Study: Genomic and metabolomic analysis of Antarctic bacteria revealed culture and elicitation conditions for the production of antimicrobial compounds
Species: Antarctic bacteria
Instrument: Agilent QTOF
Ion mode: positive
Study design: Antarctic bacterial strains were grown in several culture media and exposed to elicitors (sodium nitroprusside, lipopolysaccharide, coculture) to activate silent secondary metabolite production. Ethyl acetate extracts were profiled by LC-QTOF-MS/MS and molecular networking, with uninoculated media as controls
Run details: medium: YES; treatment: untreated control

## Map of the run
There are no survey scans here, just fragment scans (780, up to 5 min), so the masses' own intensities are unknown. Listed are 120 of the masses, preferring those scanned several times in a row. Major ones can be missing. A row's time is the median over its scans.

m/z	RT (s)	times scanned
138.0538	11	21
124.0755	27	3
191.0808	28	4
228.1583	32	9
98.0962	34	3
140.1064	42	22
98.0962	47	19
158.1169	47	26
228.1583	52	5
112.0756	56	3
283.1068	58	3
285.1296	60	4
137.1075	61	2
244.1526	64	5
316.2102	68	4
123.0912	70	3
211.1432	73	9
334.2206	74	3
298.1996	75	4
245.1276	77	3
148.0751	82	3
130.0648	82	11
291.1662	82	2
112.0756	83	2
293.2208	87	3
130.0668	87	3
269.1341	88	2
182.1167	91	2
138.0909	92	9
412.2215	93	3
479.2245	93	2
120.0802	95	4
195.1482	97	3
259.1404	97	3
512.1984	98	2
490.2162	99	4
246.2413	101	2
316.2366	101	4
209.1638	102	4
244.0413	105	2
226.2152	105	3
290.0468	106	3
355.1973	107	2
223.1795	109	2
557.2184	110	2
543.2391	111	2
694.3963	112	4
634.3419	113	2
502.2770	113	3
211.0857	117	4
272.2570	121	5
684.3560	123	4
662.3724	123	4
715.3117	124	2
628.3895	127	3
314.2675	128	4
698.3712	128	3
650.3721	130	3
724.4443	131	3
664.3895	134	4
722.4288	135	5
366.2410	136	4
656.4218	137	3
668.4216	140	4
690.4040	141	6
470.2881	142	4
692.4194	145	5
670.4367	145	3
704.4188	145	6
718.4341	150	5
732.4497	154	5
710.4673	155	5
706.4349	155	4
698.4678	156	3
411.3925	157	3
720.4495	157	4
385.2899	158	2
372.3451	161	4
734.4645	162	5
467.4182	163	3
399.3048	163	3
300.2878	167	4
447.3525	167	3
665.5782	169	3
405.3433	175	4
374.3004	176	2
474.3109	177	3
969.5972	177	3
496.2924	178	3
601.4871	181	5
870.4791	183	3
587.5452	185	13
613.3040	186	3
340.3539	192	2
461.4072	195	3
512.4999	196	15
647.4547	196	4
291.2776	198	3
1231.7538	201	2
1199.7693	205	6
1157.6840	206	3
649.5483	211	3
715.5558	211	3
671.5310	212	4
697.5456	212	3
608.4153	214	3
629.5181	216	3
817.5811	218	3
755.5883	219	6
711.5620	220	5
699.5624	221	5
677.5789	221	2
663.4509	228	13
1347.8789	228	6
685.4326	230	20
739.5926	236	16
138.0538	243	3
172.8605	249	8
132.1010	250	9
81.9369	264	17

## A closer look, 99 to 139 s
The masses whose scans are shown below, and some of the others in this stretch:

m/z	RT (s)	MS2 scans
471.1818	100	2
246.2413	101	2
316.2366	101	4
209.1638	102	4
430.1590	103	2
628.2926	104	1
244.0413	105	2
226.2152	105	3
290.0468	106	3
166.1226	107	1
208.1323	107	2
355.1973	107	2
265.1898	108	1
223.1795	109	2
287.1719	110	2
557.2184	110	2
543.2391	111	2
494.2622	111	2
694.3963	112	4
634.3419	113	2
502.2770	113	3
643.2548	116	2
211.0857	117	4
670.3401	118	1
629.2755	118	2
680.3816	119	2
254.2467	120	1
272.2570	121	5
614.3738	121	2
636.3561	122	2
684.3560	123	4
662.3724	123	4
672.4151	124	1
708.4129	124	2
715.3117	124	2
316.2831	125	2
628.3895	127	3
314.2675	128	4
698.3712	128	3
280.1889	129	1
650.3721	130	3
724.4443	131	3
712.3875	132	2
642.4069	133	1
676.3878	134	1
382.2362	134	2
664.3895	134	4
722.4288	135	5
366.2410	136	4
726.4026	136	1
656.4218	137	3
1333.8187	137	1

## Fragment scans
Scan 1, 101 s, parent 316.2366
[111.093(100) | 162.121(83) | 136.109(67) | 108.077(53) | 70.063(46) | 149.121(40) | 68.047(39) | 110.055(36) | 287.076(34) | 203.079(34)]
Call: Small ions: 111.093 C6H11N2+. No formula scored well. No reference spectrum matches.

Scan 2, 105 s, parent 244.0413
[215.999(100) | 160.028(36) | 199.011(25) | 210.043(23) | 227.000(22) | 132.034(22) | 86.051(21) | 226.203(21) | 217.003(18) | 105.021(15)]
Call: No formula scored well. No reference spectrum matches.

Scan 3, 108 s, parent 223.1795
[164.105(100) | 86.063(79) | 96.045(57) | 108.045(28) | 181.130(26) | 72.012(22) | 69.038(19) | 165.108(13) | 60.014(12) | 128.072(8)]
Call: Tentative composition C13H23N2O+. A better scan would help confirm this. Much of the strong signal is not assigned to this ion.

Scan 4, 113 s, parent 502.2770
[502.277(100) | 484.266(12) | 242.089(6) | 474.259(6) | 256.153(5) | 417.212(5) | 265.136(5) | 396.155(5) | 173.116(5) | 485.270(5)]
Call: Losses from the precursor: H2O to 484.266. No formula scored well. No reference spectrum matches.

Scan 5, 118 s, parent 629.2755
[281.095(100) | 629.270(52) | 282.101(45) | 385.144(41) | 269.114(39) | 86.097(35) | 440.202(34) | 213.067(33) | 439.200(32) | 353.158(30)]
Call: Small ions: 86.097 C5H12N+. Formula candidates: C31H41N4O10+ 0.12. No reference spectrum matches.

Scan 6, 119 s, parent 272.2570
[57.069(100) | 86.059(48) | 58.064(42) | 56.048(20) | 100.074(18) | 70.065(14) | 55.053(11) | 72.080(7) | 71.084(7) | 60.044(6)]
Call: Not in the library, but it fragments like Lauryldiethanolamine (CCCCCCCCCCCCN(CCO)CCO) offset by -2.0157 = -H2. Likely C16H33NO2, observed as [M+H]+. The scaffold is a hypothesis.
Peak assignments: 100.074 C5H10NO+ | 86.059 C4H8NO+ | 72.080 C4H10N+ | 71.084 C5H11+ | 70.065 C4H8N+ | 60.044 C2H6NO+ | 58.064 C3H8N+ | 57.069 C4H9+ | 56.048 C3H6N+ | 55.053 C4H7+

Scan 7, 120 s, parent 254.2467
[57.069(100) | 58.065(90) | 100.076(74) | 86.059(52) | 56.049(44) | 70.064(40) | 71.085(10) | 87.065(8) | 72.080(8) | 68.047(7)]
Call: Comes out with scan 6, and the two masses fit one molecule, C16H33NO2, as [M+H]+ there and [M+H-H2O]+ here. That would make the ion C16H32NO+.
Peak assignments: 100.076 C5H10NO+ | 86.059 C4H8NO+ | 72.080 C4H10N+ | 71.085 C5H11+ | 70.064 C4H8N+ | 58.065 C3H8N+ | 57.069 C4H9+ | 56.049 C3H6N+

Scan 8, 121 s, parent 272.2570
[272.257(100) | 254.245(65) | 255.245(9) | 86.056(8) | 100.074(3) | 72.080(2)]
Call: Likely formula C16H33NO2 ([M+H]+, ion C16H34NO2+).
Chance of each structure for C16H33NO2 [M+H]+: CCCCCCCCCCCCN1CCOC(O)C1 (in silico): 0.11 | not listed: 0.89
Peak assignments: 272.257 C16H34NO2+ (precursor) | 254.245 C16H32NO+ loss of H2O | 100.074 C5H10NO+

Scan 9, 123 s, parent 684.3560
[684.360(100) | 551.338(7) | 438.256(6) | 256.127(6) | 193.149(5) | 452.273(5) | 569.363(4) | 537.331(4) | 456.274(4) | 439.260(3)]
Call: No formula scored well. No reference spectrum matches.

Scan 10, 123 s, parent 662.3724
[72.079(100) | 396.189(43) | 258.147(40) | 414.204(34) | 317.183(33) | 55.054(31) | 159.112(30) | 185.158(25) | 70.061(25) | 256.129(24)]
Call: Tentative composition C31H53N5NaO9+. Another ion of the same compound would help confirm this.
Peak assignments: 414.204 C18H33NNaO8+ | 72.079 C4H10N+ | 55.054 C4H7+

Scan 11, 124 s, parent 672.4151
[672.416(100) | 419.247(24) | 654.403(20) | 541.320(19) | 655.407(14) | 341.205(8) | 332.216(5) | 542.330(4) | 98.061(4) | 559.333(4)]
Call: Losses from the precursor: H2O to 654.403. Small ions: 98.061 C5H8NO+. No formula scored well. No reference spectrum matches.

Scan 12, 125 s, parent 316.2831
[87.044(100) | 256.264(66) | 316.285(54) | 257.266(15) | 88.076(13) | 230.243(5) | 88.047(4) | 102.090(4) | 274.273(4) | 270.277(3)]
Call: [M+H]+ of C18H37NO3; a weak lead is 2-[dodecyl(2-hydroxyethyl)amino]ethyl acetate, CCCCCCCCCCCCN(CCO)CCOC(C)=O or something close to it.
Peak assignments: 316.285 C18H38NO3+ (precursor) | 256.264 C16H34NO+ loss of C2H4O2 | 102.090 C5H12NO+ | 88.076 C4H10NO+ | 87.044 C4H7O2+

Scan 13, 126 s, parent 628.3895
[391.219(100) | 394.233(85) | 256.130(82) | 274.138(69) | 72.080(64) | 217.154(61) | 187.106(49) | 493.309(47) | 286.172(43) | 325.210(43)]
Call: Likely formula C30H53N5O9 ([M+H]+, ion C30H54N5O9+).
Chance of each structure for C30H53N5O9 [M+H]+: Stephensiolide C, CCCCCCCCCC(=O)NC1C(=O)NC(CO)C(=O)NC(CO)C(=O)NC(C(C)C)C(=O)NC(C(C)C)C(=O)OC1C: 0.49 | not listed: 0.51
Peak assignments: 493.309 C23H45N2O9+ | 394.233 C20H32N3O5+ | 325.210 C17H29N2O4+ | 286.172 C8H24N5O6+ | 274.138 C11H20N3O5+ | 256.130 C11H18N3O4+ | 217.154 C10H21N2O3+ | 72.080 C4H10N+

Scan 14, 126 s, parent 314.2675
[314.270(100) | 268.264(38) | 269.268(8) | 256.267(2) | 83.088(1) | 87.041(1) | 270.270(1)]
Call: Likely formula C18H35NO3 ([M+H]+, ion C18H36NO3+).
Chance of each structure for C18H35NO3 [M+H]+: CCCCCCCCCCCCCN1CC(O)CC1C(=O)O (in silico): 0.15 | not listed: 0.85
Peak assignments: 314.270 C18H36NO3+ (precursor) | 268.264 C17H34NO+ loss of CH2O2

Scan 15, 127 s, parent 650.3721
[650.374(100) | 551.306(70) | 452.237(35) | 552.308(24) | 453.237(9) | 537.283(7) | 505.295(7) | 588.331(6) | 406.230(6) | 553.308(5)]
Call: Elutes with scan 13, and the two masses fit one molecule, C30H53N5O9, as [M+H]+ there and [M+Na]+ here. So this ion is probably C30H53N5NaO9+.
Chance of each structure for C30H53N5O9 [M+Na]+: CCC(CC)NC(=O)NC(C(=O)NC(CC(=O)C(C)(C)C)C(=O)NC(CC(=O)O)C(=O)NC(CC(C)C)C(=O)O)C(C)(C)C: 0.31 | not listed: 0.69
Peak assignments: 650.374 C30H53N5NaO9+ (precursor) | 588.331 C28H47N5NaO7+ loss of C2H6O2 | 453.237 C21H33N4O7+

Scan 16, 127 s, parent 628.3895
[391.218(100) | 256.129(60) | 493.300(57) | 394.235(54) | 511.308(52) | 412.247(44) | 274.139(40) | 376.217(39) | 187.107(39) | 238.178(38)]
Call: Likely formula C30H53N5O9 ([M+H]+, ion C30H54N5O9+).
Chance of each structure for C30H53N5O9 [M+H]+: Stephensiolide C, CCCCCCCCCC(=O)NC1C(=O)NC(CO)C(=O)NC(CO)C(=O)NC(C(C)C)C(=O)NC(C(C)C)C(=O)OC1C: 0.49 | not listed: 0.51
Peak assignments: 511.308 C25H43N4O7+ | 493.300 C25H41N4O6+ | 412.247 C20H34N3O6+ | 394.235 C20H32N3O5+ | 376.217 C15H30N5O6+ | 274.139 C11H20N3O5+ | 256.129 C11H18N3O4+ | 238.178 C14H24NO2+ | 187.107 C8H15N2O3+

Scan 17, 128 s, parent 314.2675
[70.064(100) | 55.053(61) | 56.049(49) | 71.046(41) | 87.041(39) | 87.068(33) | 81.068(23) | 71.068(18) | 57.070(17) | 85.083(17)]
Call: Ion formula C18H36NO3+; adduct and structure open.
Peak assignments: 81.068 C6H9+ | 70.064 C4H8N+ | 57.070 C4H9+ | 56.049 C3H6N+ | 55.053 C4H7+

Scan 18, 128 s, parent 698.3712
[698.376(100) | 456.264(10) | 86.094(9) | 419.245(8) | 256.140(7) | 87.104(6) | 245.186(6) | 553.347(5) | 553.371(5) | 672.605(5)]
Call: No formula scored well. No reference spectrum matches.

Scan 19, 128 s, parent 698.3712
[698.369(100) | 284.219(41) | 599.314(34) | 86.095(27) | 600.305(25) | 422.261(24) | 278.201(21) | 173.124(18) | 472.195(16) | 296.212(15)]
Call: Formula C38H45F2N9O2 ([M+H]+), rings plus double bonds: 20. No structure assigned.
Peak assignments: 698.369 C38H46F2N9O2+ (precursor) | 86.095 C5H12N+

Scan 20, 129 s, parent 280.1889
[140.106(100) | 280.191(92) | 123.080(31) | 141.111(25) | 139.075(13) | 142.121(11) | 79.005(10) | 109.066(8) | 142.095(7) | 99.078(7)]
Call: Formula candidates: C16H26NO3+ 0.65. The first would be C16H25NO3 as [M+H]+. Under C16H26NO3+: fragment formulas: 142.121 C8H16NO+, 140.106 C8H14NO+, 139.075 C8H11O2+, 123.080 C8H11O+, 109.066 C7H9O+. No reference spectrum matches.

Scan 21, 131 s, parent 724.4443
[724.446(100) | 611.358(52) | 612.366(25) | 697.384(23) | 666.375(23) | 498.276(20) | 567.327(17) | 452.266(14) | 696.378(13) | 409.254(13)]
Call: No formula scored well. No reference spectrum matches.

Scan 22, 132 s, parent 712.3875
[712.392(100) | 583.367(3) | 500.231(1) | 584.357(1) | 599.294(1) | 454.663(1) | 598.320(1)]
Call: Formula candidates: C36H58NO13+ 0.08. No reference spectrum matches.

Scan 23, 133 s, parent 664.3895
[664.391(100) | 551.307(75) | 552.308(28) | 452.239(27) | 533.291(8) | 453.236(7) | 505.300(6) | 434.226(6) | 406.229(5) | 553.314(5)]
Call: Tentative composition C31H55N5NaO9+. Another ion of the same compound would help confirm this.
Peak assignments: 664.391 C31H55N5NaO9+ (precursor) | 533.291 C25H42N4NaO7+ | 453.236 C21H33N4O7+

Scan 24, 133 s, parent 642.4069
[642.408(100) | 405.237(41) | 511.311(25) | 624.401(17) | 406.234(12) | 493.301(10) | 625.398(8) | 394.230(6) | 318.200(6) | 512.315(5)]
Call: Likely formula C31H55N5O9 ([M+H]+, ion C31H56N5O9+).
Chance of each structure for C31H55N5O9 [M+H]+: Stephensiolide D, CCCCCCCCCC(=O)NC1C(=O)NC(CO)C(=O)NC(CO)C(=O)NC(C(C)C)C(=O)NC(C(C)CC)C(=O)OC1C: 0.49 | not listed: 0.51
Peak assignments: 642.408 C31H56N5O9+ (precursor) | 624.401 C31H54N5O8+ loss of H2O | 406.234 C21H32N3O5+ | 318.200 C14H28N3O5+

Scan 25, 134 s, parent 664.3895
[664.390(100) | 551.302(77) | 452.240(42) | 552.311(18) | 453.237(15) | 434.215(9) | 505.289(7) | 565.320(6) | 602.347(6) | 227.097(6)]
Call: Elutes with scan 24, and together they fit one molecule, C31H55N5O9, as [M+H]+ there and [M+Na]+ here. The ion is then C31H55N5NaO9+.
Peak assignments: 664.390 C31H55N5NaO9+ (precursor) | 453.237 C21H33N4O7+ | 227.097 C5H15N4O6+

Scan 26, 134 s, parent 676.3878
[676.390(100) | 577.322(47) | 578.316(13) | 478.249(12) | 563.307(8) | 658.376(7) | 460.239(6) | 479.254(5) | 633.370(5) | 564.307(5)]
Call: Tentative composition C32H55N5NaO9+. Another ion of the same compound would help confirm this.
Peak assignments: 676.390 C32H55N5NaO9+ (precursor) | 658.376 C32H53N5NaO8+ loss of H2O

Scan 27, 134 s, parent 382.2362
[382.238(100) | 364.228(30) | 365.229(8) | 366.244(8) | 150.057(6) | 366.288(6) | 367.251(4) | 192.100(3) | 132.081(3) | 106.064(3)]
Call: Tentative composition C24H32NO3+. A better scan would help confirm this.
Peak assignments: 382.238 C24H32NO3+ (precursor) | 364.228 C24H30NO2+ loss of H2O | 192.100 C11H14NO2+ | 132.081 C9H10N+ | 106.064 C7H8N+

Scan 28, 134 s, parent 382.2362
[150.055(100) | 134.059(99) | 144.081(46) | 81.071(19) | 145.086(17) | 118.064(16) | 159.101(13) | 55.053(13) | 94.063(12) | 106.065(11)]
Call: Tentative composition C24H32NO3+.
Peak assignments: 159.101 C8H15O3+ | 150.055 C8H8NO2+ | 144.081 C10H10N+ | 134.059 C8H8NO+ | 118.064 C8H8N+ | 106.065 C7H8N+ | 94.063 C6H8N+ | 81.071 C6H9+ | 55.053 C4H7+

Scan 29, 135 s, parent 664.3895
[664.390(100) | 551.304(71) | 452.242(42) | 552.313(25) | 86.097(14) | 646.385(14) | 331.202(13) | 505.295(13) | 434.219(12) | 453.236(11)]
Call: Elutes with scan 24, and the two masses fit one molecule, C31H55N5O9, as [M+H]+ there and [M+Na]+ here. The ion is then C31H55N5NaO9+.
Peak assignments: 664.390 C31H55N5NaO9+ (precursor) | 453.236 C21H33N4O7+ | 86.097 C5H12N+

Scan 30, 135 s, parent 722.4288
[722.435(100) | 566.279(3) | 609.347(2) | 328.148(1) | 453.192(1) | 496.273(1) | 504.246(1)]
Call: Formula candidates: C35H64NO14+ 0.18. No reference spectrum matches.

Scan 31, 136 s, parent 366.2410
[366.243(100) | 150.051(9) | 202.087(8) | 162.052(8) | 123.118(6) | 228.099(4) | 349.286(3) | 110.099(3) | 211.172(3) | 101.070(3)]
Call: Small ions: 123.118 C9H15+, 101.070 C4H9N2O+. No formula scored well. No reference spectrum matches.

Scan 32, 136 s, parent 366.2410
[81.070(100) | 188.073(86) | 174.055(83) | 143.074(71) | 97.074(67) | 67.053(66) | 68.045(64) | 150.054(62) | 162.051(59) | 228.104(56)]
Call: No formula scored well. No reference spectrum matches.

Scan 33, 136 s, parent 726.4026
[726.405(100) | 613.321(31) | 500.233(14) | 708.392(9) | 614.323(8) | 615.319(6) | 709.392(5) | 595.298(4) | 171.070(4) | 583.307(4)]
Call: Losses from the precursor: H2O to 708.392. No formula scored well. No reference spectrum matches.

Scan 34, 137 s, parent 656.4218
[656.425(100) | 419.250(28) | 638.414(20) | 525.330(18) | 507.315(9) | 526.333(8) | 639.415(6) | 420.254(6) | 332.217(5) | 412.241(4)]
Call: Likely formula C32H57N5O9 ([M+H]+, ion C32H58N5O9+).
Peak assignments: 656.425 C32H58N5O9+ (precursor) | 638.414 C32H56N5O8+ loss of H2O | 507.315 C26H43N4O6+ | 332.217 C15H30N3O5+

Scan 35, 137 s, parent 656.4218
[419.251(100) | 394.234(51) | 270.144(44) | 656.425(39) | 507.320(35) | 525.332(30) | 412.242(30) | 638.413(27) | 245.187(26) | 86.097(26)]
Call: Likely formula C32H57N5O9 ([M+H]+, ion C32H58N5O9+).
Peak assignments: 656.425 C32H58N5O9+ (precursor) | 638.413 C32H56N5O8+ loss of H2O | 394.234 C20H32N3O5+ | 270.144 C12H20N3O4+ | 245.187 C12H25N2O3+ | 86.097 C5H12N+

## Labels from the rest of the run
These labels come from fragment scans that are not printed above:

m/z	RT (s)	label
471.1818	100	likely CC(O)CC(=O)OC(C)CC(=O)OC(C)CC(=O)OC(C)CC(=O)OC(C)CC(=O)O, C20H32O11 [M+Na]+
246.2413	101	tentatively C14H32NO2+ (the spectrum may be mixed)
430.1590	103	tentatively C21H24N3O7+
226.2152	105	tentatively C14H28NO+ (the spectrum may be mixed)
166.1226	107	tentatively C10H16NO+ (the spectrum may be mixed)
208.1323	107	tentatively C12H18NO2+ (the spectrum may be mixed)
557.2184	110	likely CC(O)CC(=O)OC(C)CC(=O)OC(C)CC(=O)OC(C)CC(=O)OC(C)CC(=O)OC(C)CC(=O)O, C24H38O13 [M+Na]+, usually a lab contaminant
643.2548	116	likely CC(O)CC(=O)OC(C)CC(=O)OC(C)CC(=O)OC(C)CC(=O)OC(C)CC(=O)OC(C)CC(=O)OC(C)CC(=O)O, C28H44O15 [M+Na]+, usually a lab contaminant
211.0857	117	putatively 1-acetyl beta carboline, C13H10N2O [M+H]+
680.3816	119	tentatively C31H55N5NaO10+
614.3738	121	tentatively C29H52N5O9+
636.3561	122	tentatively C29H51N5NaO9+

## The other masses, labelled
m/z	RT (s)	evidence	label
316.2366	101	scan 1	not assigned
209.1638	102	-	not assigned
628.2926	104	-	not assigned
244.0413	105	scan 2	not assigned
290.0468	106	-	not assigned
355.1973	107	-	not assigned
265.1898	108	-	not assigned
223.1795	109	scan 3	tentatively C13H23N2O+ (the spectrum may be mixed)
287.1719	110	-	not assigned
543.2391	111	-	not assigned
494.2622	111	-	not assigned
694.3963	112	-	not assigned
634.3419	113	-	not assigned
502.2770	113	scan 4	not assigned
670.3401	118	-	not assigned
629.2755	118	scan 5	not assigned
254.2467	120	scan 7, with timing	probably [M+H-H2O]+ of the molecule that gives 272.2570 (C16H33NO2)
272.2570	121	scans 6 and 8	probably C16H33NO2 [M+H]+
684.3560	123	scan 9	not assigned
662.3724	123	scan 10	tentatively C31H53N5NaO9+
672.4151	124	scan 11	not assigned
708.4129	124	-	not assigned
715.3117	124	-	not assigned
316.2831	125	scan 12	tentatively 2-[dodecyl(2-hydroxyethyl)amino]ethyl acetate or an isomer, C18H37NO3 [M+H]+, usually a lab contaminant
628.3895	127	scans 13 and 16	probably C30H53N5O9 [M+H]+
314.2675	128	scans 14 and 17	probably C18H35NO3 [M+H]+
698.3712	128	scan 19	probably C38H45F2N9O2 [M+H]+
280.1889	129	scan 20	not assigned
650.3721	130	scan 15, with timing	probably [M+Na]+ of the molecule that gives 628.3895 (C30H53N5O9)
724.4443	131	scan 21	not assigned
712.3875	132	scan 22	not assigned
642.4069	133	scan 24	probably C31H55N5O9 [M+H]+
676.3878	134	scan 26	tentatively C32H55N5NaO9+
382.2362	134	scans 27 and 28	tentatively C24H32NO3+
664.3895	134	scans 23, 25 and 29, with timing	probably [M+Na]+ of the molecule that gives 642.4069 (C31H55N5O9)
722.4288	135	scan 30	not assigned
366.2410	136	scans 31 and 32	not assigned
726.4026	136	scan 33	not assigned
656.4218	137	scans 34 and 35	probably C32H57N5O9 [M+H]+
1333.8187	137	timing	probably [2M+Na]+ of the molecule that gives 656.4218 (C32H57N5O9)

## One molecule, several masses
- At 121 s, 2 masses probably come from one molecule, C16H33NO2: 272.2570 [M+H]+ and 254.2467 [M+H-H2O]+.
- At 127 s, 2 masses probably come from one molecule, C30H53N5O9: 628.3895 [M+H]+ and 650.3721 [M+Na]+.
- At 133 s, 2 masses probably come from one molecule, C31H55N5O9: 642.4069 [M+H]+ and 664.3895 [M+Na]+.
- At 137 s, 2 masses probably come from one molecule, C32H57N5O9: 656.4218 [M+H]+ and 1333.8187 [2M+Na]+.